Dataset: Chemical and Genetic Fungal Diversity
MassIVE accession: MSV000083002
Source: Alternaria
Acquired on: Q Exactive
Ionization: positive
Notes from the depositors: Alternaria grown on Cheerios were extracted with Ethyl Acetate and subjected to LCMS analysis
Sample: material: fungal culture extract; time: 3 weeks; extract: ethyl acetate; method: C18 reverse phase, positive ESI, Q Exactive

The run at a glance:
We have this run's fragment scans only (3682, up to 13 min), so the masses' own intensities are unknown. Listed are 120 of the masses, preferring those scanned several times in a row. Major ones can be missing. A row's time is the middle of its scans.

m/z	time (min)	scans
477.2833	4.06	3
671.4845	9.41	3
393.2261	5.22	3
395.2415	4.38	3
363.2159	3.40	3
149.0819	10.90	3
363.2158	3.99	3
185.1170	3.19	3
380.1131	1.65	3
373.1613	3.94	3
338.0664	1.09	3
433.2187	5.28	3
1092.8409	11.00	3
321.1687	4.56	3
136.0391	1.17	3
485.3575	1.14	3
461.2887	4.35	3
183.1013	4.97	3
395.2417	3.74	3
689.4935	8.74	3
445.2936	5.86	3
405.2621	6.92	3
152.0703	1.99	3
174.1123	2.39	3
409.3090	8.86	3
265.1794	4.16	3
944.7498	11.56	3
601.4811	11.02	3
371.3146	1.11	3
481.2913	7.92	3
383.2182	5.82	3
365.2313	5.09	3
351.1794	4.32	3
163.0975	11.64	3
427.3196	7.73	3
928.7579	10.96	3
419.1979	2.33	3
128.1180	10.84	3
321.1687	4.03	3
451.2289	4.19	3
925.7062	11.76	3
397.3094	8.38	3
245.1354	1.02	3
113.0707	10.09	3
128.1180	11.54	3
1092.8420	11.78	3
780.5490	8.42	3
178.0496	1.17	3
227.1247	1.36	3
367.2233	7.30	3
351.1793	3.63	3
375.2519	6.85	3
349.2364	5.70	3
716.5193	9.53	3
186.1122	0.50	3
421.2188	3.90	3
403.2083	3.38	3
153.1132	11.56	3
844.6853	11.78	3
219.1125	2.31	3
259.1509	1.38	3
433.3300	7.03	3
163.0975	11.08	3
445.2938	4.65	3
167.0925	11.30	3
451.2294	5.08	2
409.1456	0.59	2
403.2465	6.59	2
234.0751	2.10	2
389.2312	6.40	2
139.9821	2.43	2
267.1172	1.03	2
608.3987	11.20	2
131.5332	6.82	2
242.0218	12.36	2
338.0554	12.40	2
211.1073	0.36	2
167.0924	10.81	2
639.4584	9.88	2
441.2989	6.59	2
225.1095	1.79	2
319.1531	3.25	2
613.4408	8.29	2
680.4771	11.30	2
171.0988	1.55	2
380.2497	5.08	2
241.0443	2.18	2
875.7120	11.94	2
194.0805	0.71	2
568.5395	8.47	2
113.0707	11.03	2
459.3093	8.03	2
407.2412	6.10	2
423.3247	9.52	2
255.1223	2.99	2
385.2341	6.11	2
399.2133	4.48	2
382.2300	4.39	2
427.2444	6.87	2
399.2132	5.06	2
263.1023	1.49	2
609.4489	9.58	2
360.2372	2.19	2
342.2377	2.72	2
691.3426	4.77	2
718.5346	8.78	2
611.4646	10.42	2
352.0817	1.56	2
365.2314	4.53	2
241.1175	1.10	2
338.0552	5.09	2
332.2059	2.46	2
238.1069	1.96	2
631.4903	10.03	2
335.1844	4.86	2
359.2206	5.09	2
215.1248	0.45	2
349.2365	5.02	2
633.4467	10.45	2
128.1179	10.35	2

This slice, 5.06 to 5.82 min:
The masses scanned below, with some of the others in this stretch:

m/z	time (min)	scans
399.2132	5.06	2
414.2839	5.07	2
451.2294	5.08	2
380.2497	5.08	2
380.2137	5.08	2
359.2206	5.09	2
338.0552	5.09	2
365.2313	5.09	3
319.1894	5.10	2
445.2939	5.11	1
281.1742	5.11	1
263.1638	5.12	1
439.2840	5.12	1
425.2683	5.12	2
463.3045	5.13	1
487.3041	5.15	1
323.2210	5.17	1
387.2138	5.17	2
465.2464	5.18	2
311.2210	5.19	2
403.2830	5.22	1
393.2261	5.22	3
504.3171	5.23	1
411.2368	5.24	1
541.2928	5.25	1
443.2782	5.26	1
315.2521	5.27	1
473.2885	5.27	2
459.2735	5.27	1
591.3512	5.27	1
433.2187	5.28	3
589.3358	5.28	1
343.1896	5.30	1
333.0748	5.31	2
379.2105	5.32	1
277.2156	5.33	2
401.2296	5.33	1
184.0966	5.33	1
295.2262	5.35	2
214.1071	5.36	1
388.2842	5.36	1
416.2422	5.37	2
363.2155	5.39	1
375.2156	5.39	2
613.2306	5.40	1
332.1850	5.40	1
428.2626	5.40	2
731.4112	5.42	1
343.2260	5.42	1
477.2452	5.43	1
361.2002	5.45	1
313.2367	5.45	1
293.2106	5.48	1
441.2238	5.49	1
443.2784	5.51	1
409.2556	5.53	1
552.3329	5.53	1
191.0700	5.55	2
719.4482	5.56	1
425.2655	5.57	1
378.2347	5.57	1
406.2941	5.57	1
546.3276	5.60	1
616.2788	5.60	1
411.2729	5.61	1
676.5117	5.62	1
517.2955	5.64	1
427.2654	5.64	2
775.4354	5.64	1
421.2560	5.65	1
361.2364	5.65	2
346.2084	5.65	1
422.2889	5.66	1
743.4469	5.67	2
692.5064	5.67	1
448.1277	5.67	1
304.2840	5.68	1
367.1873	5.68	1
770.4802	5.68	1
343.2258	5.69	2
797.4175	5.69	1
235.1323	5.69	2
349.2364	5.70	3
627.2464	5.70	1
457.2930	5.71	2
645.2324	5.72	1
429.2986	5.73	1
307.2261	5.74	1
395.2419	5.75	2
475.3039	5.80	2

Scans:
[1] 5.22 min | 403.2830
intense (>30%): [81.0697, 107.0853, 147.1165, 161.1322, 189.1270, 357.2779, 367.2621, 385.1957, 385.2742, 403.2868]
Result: Peaks explained: 385.2742 C25H37O3+, 107.0853 C8H11+. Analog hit: Deoxycholic acid | CC(CCC(=O)O)C1CCC2C3CCC4CC(O)CCC4(C)C3CC(O)C12C | [M+H-H2O]+ | delta +27.9949 | +CO. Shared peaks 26, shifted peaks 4. That gives C25H39O4+. The formula is firmer than the structure.

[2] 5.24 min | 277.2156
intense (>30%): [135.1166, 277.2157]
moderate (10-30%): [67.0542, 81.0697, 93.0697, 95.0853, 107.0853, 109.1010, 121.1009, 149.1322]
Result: Ion formula C18H29O2+; adduct and structure open. Confidence 1.00.

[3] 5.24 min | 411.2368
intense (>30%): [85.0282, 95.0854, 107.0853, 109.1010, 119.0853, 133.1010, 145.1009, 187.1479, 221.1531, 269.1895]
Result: C22H35O7+; most likely C22H34O7 as [M+H]+. No structure assigned. Confidence 0.82.

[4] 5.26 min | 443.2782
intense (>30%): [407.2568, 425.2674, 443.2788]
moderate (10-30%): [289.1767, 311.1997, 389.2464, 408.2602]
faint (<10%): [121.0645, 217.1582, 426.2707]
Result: Assigned product ions: 425.2674 C27H37O4+, 407.2568 C27H35O3+. Ion formula C27H39O5+; adduct and structure open. Confidence 1.00.

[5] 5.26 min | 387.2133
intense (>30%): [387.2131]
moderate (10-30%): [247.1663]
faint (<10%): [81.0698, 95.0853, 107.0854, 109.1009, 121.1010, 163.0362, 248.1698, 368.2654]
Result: C21H32NaO5+; most likely C21H32O5 as [M+Na]+. No structure assigned. Confidence 0.96.

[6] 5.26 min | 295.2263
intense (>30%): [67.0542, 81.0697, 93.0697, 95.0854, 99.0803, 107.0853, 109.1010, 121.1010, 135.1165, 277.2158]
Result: Assigned product ions: 277.2158 C18H29O2+, 81.0697 C6H9+. Ion formula C18H31O3+; adduct and structure open. Confidence 1.00.

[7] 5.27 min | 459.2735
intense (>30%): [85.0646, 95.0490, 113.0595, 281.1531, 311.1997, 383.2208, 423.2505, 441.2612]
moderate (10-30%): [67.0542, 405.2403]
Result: Fragments: 441.2612 C27H37O5+, 113.0595 C6H9O2+, 85.0646 C5H9O+. Ion formula C27H39O6+; adduct and structure open. Confidence 1.00.

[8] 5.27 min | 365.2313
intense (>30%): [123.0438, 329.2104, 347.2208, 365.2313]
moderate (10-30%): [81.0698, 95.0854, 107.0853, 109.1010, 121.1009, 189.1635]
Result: Elutes with scan 5, and together they fit one molecule, C21H32O5, as [M+Na]+ there and [M+H]+ here. So this ion is probably C21H33O5+.

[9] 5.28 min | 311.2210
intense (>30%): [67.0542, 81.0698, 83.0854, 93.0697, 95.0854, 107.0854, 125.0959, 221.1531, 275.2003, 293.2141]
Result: Ion formula C18H31O4+; adduct and structure open. Confidence 1.00.

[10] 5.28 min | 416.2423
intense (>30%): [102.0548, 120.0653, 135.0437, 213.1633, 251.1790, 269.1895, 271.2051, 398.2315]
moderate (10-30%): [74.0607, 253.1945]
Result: Assigned ions: 271.2051 C19H27O+, 120.0653 C4H10NO3+. Ion formula C24H34NO5+; adduct and structure open. Confidence 0.99.

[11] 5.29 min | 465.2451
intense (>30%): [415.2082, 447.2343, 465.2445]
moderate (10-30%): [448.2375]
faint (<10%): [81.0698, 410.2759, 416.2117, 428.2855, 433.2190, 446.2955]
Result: Peaks explained: 447.2343 C23H36NaO7+, 433.2190 C22H34NaO7+. C23H38NaO8+; most likely C23H38O8 as [M+Na]+. No structure assigned. Confidence 0.97.

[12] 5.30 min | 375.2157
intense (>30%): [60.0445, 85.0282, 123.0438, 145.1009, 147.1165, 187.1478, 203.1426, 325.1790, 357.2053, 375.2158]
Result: Ion formula C22H31O5+; adduct and structure open. Confidence 1.00.

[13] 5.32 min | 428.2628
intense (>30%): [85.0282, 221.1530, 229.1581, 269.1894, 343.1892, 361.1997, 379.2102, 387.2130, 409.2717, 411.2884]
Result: C22H38NO7+; most likely C22H34O7 as [M+NH4]+. No structure assigned. Confidence 0.94.

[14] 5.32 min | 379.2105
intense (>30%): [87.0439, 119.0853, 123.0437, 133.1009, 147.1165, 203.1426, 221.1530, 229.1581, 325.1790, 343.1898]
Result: Assigned ions: 221.1530 C14H21O2+, 119.0853 C9H11+. Ion formula C21H31O6+; adduct and structure open. Confidence 1.00.

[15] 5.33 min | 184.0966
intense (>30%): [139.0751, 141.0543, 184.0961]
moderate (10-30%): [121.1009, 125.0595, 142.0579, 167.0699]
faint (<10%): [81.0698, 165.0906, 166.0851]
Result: Fragment formulas: 167.0699 C9H11O3+, 141.0543 C7H9O3+, 139.0751 C8H11O2+, 125.0595 C7H9O2+. Ion formula C9H14NO3+; adduct and structure open. Confidence 1.00.

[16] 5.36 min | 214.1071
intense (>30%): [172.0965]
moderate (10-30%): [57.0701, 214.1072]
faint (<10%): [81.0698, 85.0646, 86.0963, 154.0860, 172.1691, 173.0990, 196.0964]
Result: Ion formula C10H16NO4+; adduct and structure open. Confidence 1.00.

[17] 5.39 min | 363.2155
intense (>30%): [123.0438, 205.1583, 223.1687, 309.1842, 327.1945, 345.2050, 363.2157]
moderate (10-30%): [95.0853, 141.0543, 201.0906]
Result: Fragment formulas: 345.2050 C21H29O4+, 327.1945 C21H27O3+, 309.1842 C21H25O2+, 223.1687 C14H23O2+, 205.1583 C14H21O+, 123.0438 C7H7O2+. Ion formula C21H31O5+; adduct and structure open. Confidence 1.00. Class: Prenol lipids.

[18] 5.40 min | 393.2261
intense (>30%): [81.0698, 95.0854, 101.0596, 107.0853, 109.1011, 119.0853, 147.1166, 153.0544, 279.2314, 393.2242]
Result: Elutes with scan 3, and the two masses fit one molecule, C22H34O7, as [M+H]+ there and [M+H-H2O]+ here. So this ion is probably C22H33O6+.

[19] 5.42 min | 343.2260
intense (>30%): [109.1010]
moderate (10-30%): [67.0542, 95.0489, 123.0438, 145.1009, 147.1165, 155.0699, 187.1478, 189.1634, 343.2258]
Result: Ion formula C22H31O3+; adduct and structure open. Confidence 1.00.

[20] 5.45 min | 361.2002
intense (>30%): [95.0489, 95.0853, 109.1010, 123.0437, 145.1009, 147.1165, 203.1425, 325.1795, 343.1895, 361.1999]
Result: Ion formula C21H29O5+; adduct and structure open. Confidence 1.00.

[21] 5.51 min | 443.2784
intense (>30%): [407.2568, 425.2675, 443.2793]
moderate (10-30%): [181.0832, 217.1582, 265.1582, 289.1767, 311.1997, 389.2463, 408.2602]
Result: Assigned ions: 425.2675 C27H37O4+, 407.2568 C27H35O3+, 389.2463 C27H33O2+, 311.1997 C21H27O2+. Ion formula C27H39O5+; adduct and structure open. Confidence 1.00.

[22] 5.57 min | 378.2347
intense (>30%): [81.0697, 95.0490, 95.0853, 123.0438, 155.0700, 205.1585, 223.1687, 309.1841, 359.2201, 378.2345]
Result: Fragments with one fitting formula: 155.0700 C8H11O3+, 123.0438 C7H7O2+, 95.0853 C7H11+, 95.0490 C6H7O+, 81.0697 C6H9+.

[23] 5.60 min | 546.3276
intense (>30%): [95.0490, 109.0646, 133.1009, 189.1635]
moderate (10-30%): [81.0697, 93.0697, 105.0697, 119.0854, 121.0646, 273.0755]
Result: Ion formula probably C27H48NO10+. This ion alone may not settle the call. Confidence 0.58.

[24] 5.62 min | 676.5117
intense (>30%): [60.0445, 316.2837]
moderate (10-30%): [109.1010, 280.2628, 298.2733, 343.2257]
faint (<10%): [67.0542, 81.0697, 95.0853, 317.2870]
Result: Candidate ion formulas, none certain: C40H70NO7+, score 0.54. Top candidate: [M+H]+ of C40H69NO7. Fragments with one fitting formula: 109.1010 C8H13+, 60.0445 C2H6NO+.

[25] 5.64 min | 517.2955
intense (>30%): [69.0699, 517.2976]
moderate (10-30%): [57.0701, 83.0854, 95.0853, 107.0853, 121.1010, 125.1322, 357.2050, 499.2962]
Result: Candidate ion formulas, none certain: C21H45N2O12+, score 0.08. Fragments with one fitting formula: 125.1322 C9H17+, 107.0853 C8H11+, 83.0854 C6H11+, 69.0699 C5H9+, 57.0701 C4H9+.

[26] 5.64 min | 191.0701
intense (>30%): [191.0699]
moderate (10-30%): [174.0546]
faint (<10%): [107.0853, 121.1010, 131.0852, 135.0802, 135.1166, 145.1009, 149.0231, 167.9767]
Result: Reads as calcium adduct ion (CaC5H15N2O3+). Confidence 0.57.

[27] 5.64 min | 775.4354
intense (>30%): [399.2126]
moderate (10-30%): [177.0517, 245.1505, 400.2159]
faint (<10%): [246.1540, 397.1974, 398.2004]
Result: Ion formula probably C44H64NaO10+. This ion alone may not settle the call. Confidence 0.74.

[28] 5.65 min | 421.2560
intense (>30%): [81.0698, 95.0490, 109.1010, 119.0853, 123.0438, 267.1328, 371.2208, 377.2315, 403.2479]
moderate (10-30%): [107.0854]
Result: Ion formula probably C24H37O6+. Confidence 0.63.

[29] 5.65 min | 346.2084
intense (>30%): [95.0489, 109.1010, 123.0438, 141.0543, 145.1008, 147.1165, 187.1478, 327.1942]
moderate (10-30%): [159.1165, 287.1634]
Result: Ion formula probably C21H29O4+. What was isolated is the M+1 isotope of that ion. Confidence 0.79.

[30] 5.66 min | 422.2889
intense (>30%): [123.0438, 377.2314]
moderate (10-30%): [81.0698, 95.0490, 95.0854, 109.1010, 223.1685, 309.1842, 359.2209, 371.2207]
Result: C24H40NO5+; most likely C24H36O5 as [M+NH4]+. No structure assigned. Confidence 0.88.

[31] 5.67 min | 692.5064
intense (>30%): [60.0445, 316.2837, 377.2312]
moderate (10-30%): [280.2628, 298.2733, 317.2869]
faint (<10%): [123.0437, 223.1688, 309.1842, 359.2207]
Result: Candidate ion formulas, none certain: C40H70NO8+, score 0.28. Fragments with one fitting formula: 123.0437 C7H7O2+, 60.0445 C2H6NO+.

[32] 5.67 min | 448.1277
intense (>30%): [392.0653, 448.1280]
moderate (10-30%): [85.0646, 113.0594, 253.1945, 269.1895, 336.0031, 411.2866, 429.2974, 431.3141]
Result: Candidate ion formulas, none certain: C18H28NO8P2+, score 0.40. Neutral losses: C4H8 to 392.0653. Fragments with one fitting formula: 113.0594 C6H9O2+, 85.0646 C5H9O+.

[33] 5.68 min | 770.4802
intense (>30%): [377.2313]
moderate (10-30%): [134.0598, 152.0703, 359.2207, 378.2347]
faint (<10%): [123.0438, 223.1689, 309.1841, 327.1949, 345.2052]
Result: Ion formula probably C44H68NO10+. This ion alone may not settle the call. Confidence 0.55.

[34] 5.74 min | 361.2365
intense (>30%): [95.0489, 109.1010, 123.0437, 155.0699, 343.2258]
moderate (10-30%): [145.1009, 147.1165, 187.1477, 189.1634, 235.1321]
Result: Assigned product ions: 343.2258 C22H31O3+, 189.1634 C14H21+, 155.0699 C8H11O3+, 123.0437 C7H7O2+, 109.1010 C8H13+, 95.0489 C6H7O+. Ion formula C22H33O4+; adduct and structure open. Confidence 1.00.

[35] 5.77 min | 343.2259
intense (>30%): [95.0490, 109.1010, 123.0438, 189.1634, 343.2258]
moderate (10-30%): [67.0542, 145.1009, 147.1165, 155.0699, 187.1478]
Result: Assigned product ions: 189.1634 C14H21+, 187.1478 C14H19+, 155.0699 C8H11O3+, 123.0438 C7H7O2+, 109.1010 C8H13+, 95.0490 C6H7O+. Ion formula C22H31O3+; adduct and structure open. Confidence 1.00.

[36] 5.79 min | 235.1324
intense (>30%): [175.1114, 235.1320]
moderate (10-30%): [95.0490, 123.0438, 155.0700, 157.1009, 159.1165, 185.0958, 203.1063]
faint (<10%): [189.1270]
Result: Ion formula C14H19O3+; adduct and structure open. Confidence 1.00.

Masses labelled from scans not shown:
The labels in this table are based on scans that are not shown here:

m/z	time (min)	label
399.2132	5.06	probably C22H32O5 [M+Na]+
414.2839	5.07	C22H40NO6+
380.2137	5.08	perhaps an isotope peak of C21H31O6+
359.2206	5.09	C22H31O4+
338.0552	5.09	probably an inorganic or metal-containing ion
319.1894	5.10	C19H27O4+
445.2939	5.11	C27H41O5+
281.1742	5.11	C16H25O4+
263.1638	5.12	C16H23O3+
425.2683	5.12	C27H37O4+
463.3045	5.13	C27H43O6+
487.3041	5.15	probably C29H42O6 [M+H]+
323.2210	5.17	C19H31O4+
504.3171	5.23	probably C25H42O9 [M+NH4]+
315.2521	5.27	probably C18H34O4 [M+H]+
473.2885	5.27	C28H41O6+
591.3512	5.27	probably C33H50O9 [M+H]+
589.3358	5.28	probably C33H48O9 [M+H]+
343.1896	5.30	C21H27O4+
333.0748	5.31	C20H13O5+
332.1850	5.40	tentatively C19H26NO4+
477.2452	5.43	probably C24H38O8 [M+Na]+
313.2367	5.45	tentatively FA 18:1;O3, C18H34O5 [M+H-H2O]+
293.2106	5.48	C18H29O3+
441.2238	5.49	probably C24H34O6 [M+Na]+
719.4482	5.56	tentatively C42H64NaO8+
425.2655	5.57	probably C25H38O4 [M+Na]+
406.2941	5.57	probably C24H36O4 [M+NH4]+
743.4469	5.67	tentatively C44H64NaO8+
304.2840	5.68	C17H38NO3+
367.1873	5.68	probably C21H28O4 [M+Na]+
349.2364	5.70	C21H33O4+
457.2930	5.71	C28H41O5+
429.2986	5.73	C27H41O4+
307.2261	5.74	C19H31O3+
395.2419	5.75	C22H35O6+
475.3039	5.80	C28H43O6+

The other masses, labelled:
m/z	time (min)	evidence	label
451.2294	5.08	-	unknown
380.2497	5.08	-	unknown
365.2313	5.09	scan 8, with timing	probably [M+H]+ of the molecule that gives 387.2138 (C21H32O5)
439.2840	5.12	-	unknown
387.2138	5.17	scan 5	probably C21H32O5 [M+Na]+
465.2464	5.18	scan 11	probably C23H38O8 [M+Na]+
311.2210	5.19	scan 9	C18H31O4+
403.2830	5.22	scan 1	C25H39O4+
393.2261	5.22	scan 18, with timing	probably [M+H-H2O]+ of the molecule that gives 411.2368 (C22H34O7)
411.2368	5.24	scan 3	probably C22H34O7 [M+H]+
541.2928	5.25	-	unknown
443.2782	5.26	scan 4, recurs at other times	C27H39O5+ (perhaps background, or a peak's tail)
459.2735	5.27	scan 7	C27H39O6+
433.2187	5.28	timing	probably [M+Na]+ of the molecule that gives 411.2368 (C22H34O7)
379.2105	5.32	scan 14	C21H31O6+
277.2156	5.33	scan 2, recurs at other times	C18H29O2+ (perhaps background, or a peak's tail)
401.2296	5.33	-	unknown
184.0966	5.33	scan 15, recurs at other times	C9H14NO3+ (perhaps background, or a peak's tail)
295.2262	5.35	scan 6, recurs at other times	C18H31O3+ (perhaps background, or a peak's tail)
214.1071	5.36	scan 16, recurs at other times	C10H16NO4+ (perhaps background, or a peak's tail)
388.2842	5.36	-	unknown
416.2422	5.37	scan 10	C24H34NO5+
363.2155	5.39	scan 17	C21H31O5+
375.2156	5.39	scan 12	C22H31O5+
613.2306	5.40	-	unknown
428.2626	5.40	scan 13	probably C22H34O7 [M+NH4]+
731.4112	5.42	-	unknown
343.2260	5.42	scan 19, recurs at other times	C22H31O3+ (perhaps background, or a peak's tail)
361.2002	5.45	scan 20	C21H29O5+
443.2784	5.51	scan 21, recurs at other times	C27H39O5+ (perhaps background, or a peak's tail)
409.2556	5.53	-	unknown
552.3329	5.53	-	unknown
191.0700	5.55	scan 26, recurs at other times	probably a calcium adduct ion (perhaps background, or a peak's tail)
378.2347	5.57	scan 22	unknown
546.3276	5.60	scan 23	tentatively C27H48NO10+
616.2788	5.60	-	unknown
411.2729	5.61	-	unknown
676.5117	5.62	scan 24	unknown
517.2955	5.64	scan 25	unknown
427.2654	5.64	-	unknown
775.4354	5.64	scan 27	tentatively C44H64NaO10+
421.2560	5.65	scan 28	tentatively C24H37O6+
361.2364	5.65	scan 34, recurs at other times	C22H33O4+ (perhaps background, or a peak's tail)
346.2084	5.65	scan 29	perhaps an isotope peak of C21H29O4+
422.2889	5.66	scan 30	probably C24H36O5 [M+NH4]+
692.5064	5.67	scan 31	unknown
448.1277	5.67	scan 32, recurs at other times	unknown (perhaps background, or a peak's tail)
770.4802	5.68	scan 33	tentatively C44H68NO10+
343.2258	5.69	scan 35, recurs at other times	C22H31O3+ (perhaps background, or a peak's tail)
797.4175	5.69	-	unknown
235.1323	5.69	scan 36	C14H19O3+
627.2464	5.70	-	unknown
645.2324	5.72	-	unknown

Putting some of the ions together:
- At 5.17 min, 2 masses probably come from one molecule, C21H32O5: 387.2138 [M+Na]+ and 365.2313 [M+H]+.
- At 5.24 min, 3 masses probably come from one molecule, C22H34O7: 411.2368 [M+H]+, 433.2187 [M+Na]+ and 393.2261 [M+H-H2O]+.